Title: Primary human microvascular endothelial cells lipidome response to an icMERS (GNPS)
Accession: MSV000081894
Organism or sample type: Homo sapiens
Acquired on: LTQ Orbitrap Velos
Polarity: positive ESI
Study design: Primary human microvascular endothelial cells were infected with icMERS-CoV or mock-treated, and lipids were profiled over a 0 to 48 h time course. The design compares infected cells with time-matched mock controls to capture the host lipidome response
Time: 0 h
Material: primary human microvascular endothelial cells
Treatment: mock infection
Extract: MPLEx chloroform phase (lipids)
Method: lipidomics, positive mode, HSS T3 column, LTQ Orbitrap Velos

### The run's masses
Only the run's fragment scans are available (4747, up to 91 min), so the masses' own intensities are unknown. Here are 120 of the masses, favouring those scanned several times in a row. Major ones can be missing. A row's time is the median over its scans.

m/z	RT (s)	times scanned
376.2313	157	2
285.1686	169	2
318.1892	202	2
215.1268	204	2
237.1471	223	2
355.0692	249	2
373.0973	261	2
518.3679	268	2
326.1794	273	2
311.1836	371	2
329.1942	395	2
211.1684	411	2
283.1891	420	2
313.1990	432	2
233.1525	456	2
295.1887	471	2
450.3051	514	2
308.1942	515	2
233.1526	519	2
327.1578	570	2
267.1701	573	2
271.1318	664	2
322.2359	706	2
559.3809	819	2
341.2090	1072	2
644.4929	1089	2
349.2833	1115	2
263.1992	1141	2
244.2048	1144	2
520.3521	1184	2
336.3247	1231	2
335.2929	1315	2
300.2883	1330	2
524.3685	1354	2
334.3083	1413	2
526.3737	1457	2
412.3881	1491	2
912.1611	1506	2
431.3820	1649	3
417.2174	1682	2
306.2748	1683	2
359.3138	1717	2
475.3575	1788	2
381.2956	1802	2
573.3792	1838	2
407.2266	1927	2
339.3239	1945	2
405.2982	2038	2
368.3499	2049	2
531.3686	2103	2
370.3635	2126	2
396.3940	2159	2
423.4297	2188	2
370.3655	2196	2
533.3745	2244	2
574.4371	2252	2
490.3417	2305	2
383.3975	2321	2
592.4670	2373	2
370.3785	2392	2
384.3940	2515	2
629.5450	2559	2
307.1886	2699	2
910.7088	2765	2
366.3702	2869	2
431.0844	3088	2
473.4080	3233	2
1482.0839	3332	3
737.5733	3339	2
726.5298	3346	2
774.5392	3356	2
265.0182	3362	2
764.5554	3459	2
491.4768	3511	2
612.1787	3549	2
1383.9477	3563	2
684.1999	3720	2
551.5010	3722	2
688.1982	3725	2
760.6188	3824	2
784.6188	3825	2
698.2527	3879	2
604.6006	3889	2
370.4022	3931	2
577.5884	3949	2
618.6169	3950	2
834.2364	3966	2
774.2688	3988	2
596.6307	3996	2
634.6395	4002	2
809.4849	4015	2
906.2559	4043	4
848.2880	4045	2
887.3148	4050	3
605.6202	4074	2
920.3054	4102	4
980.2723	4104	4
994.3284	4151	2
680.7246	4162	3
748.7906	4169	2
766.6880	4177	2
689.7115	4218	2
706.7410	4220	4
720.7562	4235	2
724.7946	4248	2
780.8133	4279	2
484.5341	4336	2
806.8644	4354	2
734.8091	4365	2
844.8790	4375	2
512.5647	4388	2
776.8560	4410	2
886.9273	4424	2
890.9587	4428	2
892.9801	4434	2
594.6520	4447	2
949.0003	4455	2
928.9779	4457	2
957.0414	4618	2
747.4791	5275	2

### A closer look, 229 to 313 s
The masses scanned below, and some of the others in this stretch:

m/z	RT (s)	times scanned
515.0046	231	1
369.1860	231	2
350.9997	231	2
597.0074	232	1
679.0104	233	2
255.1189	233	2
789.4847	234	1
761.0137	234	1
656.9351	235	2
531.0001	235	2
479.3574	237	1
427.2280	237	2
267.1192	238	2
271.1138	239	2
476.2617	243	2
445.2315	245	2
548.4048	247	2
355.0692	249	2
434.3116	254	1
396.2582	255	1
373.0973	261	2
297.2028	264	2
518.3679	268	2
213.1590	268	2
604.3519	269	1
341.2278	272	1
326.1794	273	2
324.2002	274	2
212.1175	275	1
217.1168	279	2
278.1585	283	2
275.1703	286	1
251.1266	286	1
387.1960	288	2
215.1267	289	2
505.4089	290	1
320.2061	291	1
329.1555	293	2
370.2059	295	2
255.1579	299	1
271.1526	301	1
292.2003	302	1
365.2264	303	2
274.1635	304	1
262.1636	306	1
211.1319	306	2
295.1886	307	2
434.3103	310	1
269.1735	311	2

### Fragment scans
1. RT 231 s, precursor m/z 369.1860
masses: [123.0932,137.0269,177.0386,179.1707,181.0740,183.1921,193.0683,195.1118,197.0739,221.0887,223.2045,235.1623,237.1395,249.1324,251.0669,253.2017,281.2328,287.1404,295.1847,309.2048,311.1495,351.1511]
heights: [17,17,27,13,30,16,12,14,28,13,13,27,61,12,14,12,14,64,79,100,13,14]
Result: Ion formula probably C17H30NaO7+. This scan alone may not settle the call. Some main peaks are unassigned, so the spectrum may be mixed.

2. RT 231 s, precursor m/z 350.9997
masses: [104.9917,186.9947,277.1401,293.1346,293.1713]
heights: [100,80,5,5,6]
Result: Reads as salt cluster ion (C8H12O8Na5+).

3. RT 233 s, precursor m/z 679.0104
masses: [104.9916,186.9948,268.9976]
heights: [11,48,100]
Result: Reads as inorganic or metal-containing ion. This scan alone may not settle the call.

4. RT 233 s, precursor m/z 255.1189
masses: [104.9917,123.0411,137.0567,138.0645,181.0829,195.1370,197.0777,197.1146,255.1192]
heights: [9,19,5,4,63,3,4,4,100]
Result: Ion formula probably C11H20NaO5+.
Peak assignments:
  123.0411: C5H8NaO2+
  137.0567: C6H10NaO2+
  181.0829: C8H14NaO3+ (loss of C3H6O2)
  197.0777: C8H14NaO4+ (loss of C3H6O)
  197.1146: C9H18NaO3+ (loss of C2H2O2)
  255.1192: C11H20NaO5+ precursor

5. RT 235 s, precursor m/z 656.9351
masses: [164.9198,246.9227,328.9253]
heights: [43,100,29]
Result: Reads as inorganic or metal-containing ion.

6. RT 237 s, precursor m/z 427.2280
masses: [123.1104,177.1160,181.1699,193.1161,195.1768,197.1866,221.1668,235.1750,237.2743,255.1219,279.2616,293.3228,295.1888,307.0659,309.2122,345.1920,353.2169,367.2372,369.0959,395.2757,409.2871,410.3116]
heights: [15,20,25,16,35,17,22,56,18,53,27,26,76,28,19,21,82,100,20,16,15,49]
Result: The ion is C20H36NaO8+. This scan alone may not settle the call. Some main peaks are unassigned, so the spectrum may be mixed.

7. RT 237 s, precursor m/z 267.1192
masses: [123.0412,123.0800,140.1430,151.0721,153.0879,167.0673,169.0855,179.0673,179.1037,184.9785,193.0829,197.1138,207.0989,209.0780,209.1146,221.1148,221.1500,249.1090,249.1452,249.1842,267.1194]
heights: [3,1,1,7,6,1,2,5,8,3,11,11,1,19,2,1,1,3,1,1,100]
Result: Ion formula probably C12H20NaO5+. This spectrum alone may not be enough to confirm it.
Peak assignments:
  123.0412: C5H8NaO2+
  123.0800: C8H11O+
  151.0721: C7H12NaO2+
  153.0879: C7H14NaO2+
  167.0673: C7H12NaO3+
  169.0855: C9H13O3+ (loss of C3H7NaO2)
  179.0673: C8H12NaO3+ (loss of C4H8O2)
  179.1037: C9H16NaO2+ (loss of C3H4O3)
  193.0829: C9H14NaO3+ (loss of C3H6O2)
  197.1138: C9H18NaO3+ (loss of C3H2O2)
  207.0989: C10H16NaO3+ (loss of C2H4O2)
  209.0780: C9H14NaO4+ (loss of C3H6O)
  209.1146: C10H18NaO3+ (loss of C2H2O2)
  221.1148: C11H18NaO3+ (loss of CH2O2)
  249.1090: C12H18NaO4+ (loss of H2O)
  267.1194: C12H20NaO5+ precursor

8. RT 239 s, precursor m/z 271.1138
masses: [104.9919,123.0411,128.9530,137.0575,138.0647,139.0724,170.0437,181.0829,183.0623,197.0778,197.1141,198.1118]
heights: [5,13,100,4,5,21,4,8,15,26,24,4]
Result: Ion formula probably C11H20NaO6+. This spectrum alone may not be enough to confirm it.

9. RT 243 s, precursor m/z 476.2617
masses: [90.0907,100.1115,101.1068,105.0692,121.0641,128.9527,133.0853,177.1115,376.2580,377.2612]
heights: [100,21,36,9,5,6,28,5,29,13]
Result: Low-mass fragments fit 105.0692 C8H9+, 101.1068 C5H13N2+, 100.1115 C6H14N+, 90.0907 C4H12NO+.

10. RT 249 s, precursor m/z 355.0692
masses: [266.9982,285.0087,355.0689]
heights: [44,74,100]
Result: Reads as siloxane background ion.

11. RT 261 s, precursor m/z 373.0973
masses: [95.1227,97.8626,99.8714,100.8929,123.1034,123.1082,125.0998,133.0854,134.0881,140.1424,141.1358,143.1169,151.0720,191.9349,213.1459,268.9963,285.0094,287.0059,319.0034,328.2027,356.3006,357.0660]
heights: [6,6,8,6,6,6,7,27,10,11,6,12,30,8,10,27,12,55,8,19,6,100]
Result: Low-mass fragments fit 140.1424 C9H18N+, 133.0854 C6H13O3+. Possible markers: 133.0854 (polyethylene glycol unit).

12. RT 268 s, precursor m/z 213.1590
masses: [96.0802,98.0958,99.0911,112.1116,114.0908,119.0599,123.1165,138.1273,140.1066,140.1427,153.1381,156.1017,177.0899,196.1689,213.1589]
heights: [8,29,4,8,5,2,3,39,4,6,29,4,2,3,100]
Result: Ion formula probably C11H21N2O2+.
Peak assignments:
  96.0802: C6H10N+
  98.0958: C6H12N+
  99.0911: C5H11N2+
  112.1116: C7H14N+
  114.0908: C6H12NO+ (loss of C5H9NO)
  123.1165: C9H15+ (loss of C2H6N2O2)
  138.1273: C9H16N+ (loss of C2H5NO2)
  140.1066: C8H14NO+ (loss of C3H7NO)
  140.1427: C9H18N+ (loss of C2H3NO2)
  153.1381: C9H17N2+ (loss of C2H4O2)
  156.1017: C8H14NO2+ (loss of C3H7N)
  213.1589: C11H21N2O2+ precursor

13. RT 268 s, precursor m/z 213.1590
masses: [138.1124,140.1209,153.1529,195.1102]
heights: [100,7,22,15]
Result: Ion formula probably C11H21N2O2+. This scan alone may not settle the call. Some main peaks are unassigned, so the spectrum may be mixed.

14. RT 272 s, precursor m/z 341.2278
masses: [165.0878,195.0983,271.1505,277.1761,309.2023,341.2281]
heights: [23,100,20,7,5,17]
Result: Formula candidates: C17H34NaO5+, score 0.19.

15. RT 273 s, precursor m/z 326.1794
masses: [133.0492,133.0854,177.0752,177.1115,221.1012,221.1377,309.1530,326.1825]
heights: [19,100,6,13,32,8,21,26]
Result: [M+NH4]+ of C13H24O8; a weak lead is 1,3,6,9,12,15,18-heptaoxacycloicosan-2-one, O=C1OCCOCCOCCOCCOCCOCCO1 or something close to it.
Peak assignments:
  133.0492: C5H9O4+
  133.0854: C6H13O3+
  177.0752: C7H13O5+
  177.1115: C8H17O4+
  221.1012: C9H17O6+
  221.1377: C10H21O5+
  309.1530: C13H25O8+ (loss of NH3)
  326.1825: C13H28NO8+ precursor
Possible structures for C13H24O8 [M+NH4]+ (probability):
  1,3,6,9,12,15,18-heptaoxacycloicosan-2-one, O=C1OCCOCCOCCOCCOCCOCCO1, p=0.41
  1,4,7,10,13,16-hexaoxacyclooctadecane-2-carboxylic acid, O=C(O)C1COCCOCCOCCOCCOCCO1, p=0.05
  none of these, p=0.54

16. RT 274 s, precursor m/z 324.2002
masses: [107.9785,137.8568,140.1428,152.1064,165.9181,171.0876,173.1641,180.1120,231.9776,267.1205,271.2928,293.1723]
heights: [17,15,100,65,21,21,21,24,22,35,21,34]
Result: Low-mass fragments fit 152.1064 C9H14NO+, 140.1428 C9H18N+.

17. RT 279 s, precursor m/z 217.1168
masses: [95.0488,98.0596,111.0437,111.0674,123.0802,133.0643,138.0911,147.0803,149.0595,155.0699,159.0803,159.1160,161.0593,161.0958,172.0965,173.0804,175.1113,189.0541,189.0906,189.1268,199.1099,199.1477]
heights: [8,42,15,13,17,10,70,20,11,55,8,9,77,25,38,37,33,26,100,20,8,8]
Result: Losses from the precursor: CH3NO to 172.0965. Low-mass fragments fit 172.0965 C8H14NO3+, 155.0699 C8H11O3+, 138.0911 C8H12NO+, 111.0437 C6H7O2+, 95.0488 C6H7O+.

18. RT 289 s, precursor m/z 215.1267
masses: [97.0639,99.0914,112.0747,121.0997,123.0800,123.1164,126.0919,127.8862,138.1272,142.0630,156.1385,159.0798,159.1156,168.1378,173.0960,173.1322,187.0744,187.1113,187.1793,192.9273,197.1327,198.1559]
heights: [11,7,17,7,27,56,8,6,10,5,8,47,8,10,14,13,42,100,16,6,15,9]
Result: Ion formula probably C11H19O4+. This spectrum alone may not be enough to confirm it.

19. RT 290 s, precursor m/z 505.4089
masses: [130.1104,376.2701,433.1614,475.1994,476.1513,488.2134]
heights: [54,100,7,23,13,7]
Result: Formula candidates: C29H53N4O3+, score 0.43.

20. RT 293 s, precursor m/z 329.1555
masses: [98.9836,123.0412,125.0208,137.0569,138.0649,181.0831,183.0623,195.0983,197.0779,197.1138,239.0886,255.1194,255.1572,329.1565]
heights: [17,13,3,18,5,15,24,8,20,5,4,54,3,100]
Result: Formula candidates: C14H26NaO7+, score 0.11.

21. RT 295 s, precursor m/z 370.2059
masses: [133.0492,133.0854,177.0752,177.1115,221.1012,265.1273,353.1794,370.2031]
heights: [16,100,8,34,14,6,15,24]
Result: Losses from the precursor: NH3 to 353.1794. Formula candidates: C15H32NO9+, score 0.90. If right, neutral C15H28O9, [M+NH4]+. Under C15H32NO9+: assigned ions: 353.1794 C15H29O9+, 265.1273 C11H21O7+, 221.1012 C9H17O6+, 177.1115 C8H17O4+, 177.0752 C7H13O5+, 133.0854 C6H13O3+, 133.0492 C5H9O4+.

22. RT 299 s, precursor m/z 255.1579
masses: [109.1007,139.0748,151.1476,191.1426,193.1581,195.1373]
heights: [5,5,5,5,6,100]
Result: The ion is C14H23O4+.
Peak assignments:
  109.1007: C8H13+
  139.0748: C8H11O2+
  151.1476: C11H19+
  191.1426: C13H19O+ (loss of CH2O2 + H2O)
  193.1581: C13H21O+ (loss of CH2O3)
  195.1373: C12H19O2+ (loss of C2H4O2)

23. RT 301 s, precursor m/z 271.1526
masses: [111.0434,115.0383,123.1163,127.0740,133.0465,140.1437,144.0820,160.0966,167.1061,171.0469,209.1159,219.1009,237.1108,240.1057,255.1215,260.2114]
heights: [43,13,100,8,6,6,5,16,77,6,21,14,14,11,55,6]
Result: The ion is C14H23O5+.
Peak assignments:
  111.0434: C6H7O2+
  115.0383: C5H7O3+
  123.1163: C9H15+
  127.0740: C7H11O2+
  167.1061: C10H15O2+
  209.1159: C12H17O3+ (loss of C2H6O2)
  219.1009: C13H15O3+
  237.1108: C13H17O4+
  255.1215: C13H19O5+ (loss of CH4)

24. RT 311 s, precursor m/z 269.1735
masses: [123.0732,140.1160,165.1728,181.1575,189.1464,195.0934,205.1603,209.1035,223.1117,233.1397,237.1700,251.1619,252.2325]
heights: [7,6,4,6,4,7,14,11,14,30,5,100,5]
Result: Ion formula probably C15H25O4+.

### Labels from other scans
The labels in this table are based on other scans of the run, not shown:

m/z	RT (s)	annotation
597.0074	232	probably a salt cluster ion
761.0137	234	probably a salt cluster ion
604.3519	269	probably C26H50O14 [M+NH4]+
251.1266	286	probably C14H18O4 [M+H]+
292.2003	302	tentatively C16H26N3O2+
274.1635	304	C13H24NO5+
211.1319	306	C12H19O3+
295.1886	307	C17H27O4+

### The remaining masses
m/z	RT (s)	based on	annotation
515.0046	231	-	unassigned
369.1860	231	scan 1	tentatively C17H30NaO7+ (the spectrum may be mixed)
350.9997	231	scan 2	probably a salt cluster ion
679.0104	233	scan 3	probably an inorganic or metal-containing ion
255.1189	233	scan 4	tentatively C11H20NaO5+
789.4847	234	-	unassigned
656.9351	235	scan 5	probably an inorganic or metal-containing ion
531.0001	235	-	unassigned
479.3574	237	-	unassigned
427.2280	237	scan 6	probably C20H36NaO8+ (the spectrum may be mixed)
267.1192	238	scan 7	tentatively C12H20NaO5+
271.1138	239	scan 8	tentatively C11H20NaO6+
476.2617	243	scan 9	unassigned
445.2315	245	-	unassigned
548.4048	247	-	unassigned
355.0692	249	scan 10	probably a siloxane background ion
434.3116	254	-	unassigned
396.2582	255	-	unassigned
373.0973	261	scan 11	unassigned
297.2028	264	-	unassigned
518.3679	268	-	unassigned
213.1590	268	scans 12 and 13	tentatively C11H21N2O2+
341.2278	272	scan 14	unassigned
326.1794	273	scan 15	tentatively 1,3,6,9,12,15,18-heptaoxacycloicosan-2-one or an isomer, C13H24O8 [M+NH4]+, usually a lab contaminant
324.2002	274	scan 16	unassigned
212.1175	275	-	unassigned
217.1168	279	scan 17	unassigned
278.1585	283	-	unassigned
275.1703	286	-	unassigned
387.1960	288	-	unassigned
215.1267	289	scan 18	tentatively C11H19O4+
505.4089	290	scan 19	unassigned
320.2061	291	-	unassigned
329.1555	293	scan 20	unassigned
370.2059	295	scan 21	unassigned
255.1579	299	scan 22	C14H23O4+
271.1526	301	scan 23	C14H23O5+
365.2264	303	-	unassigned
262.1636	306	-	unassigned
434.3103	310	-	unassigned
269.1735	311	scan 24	tentatively C15H25O4+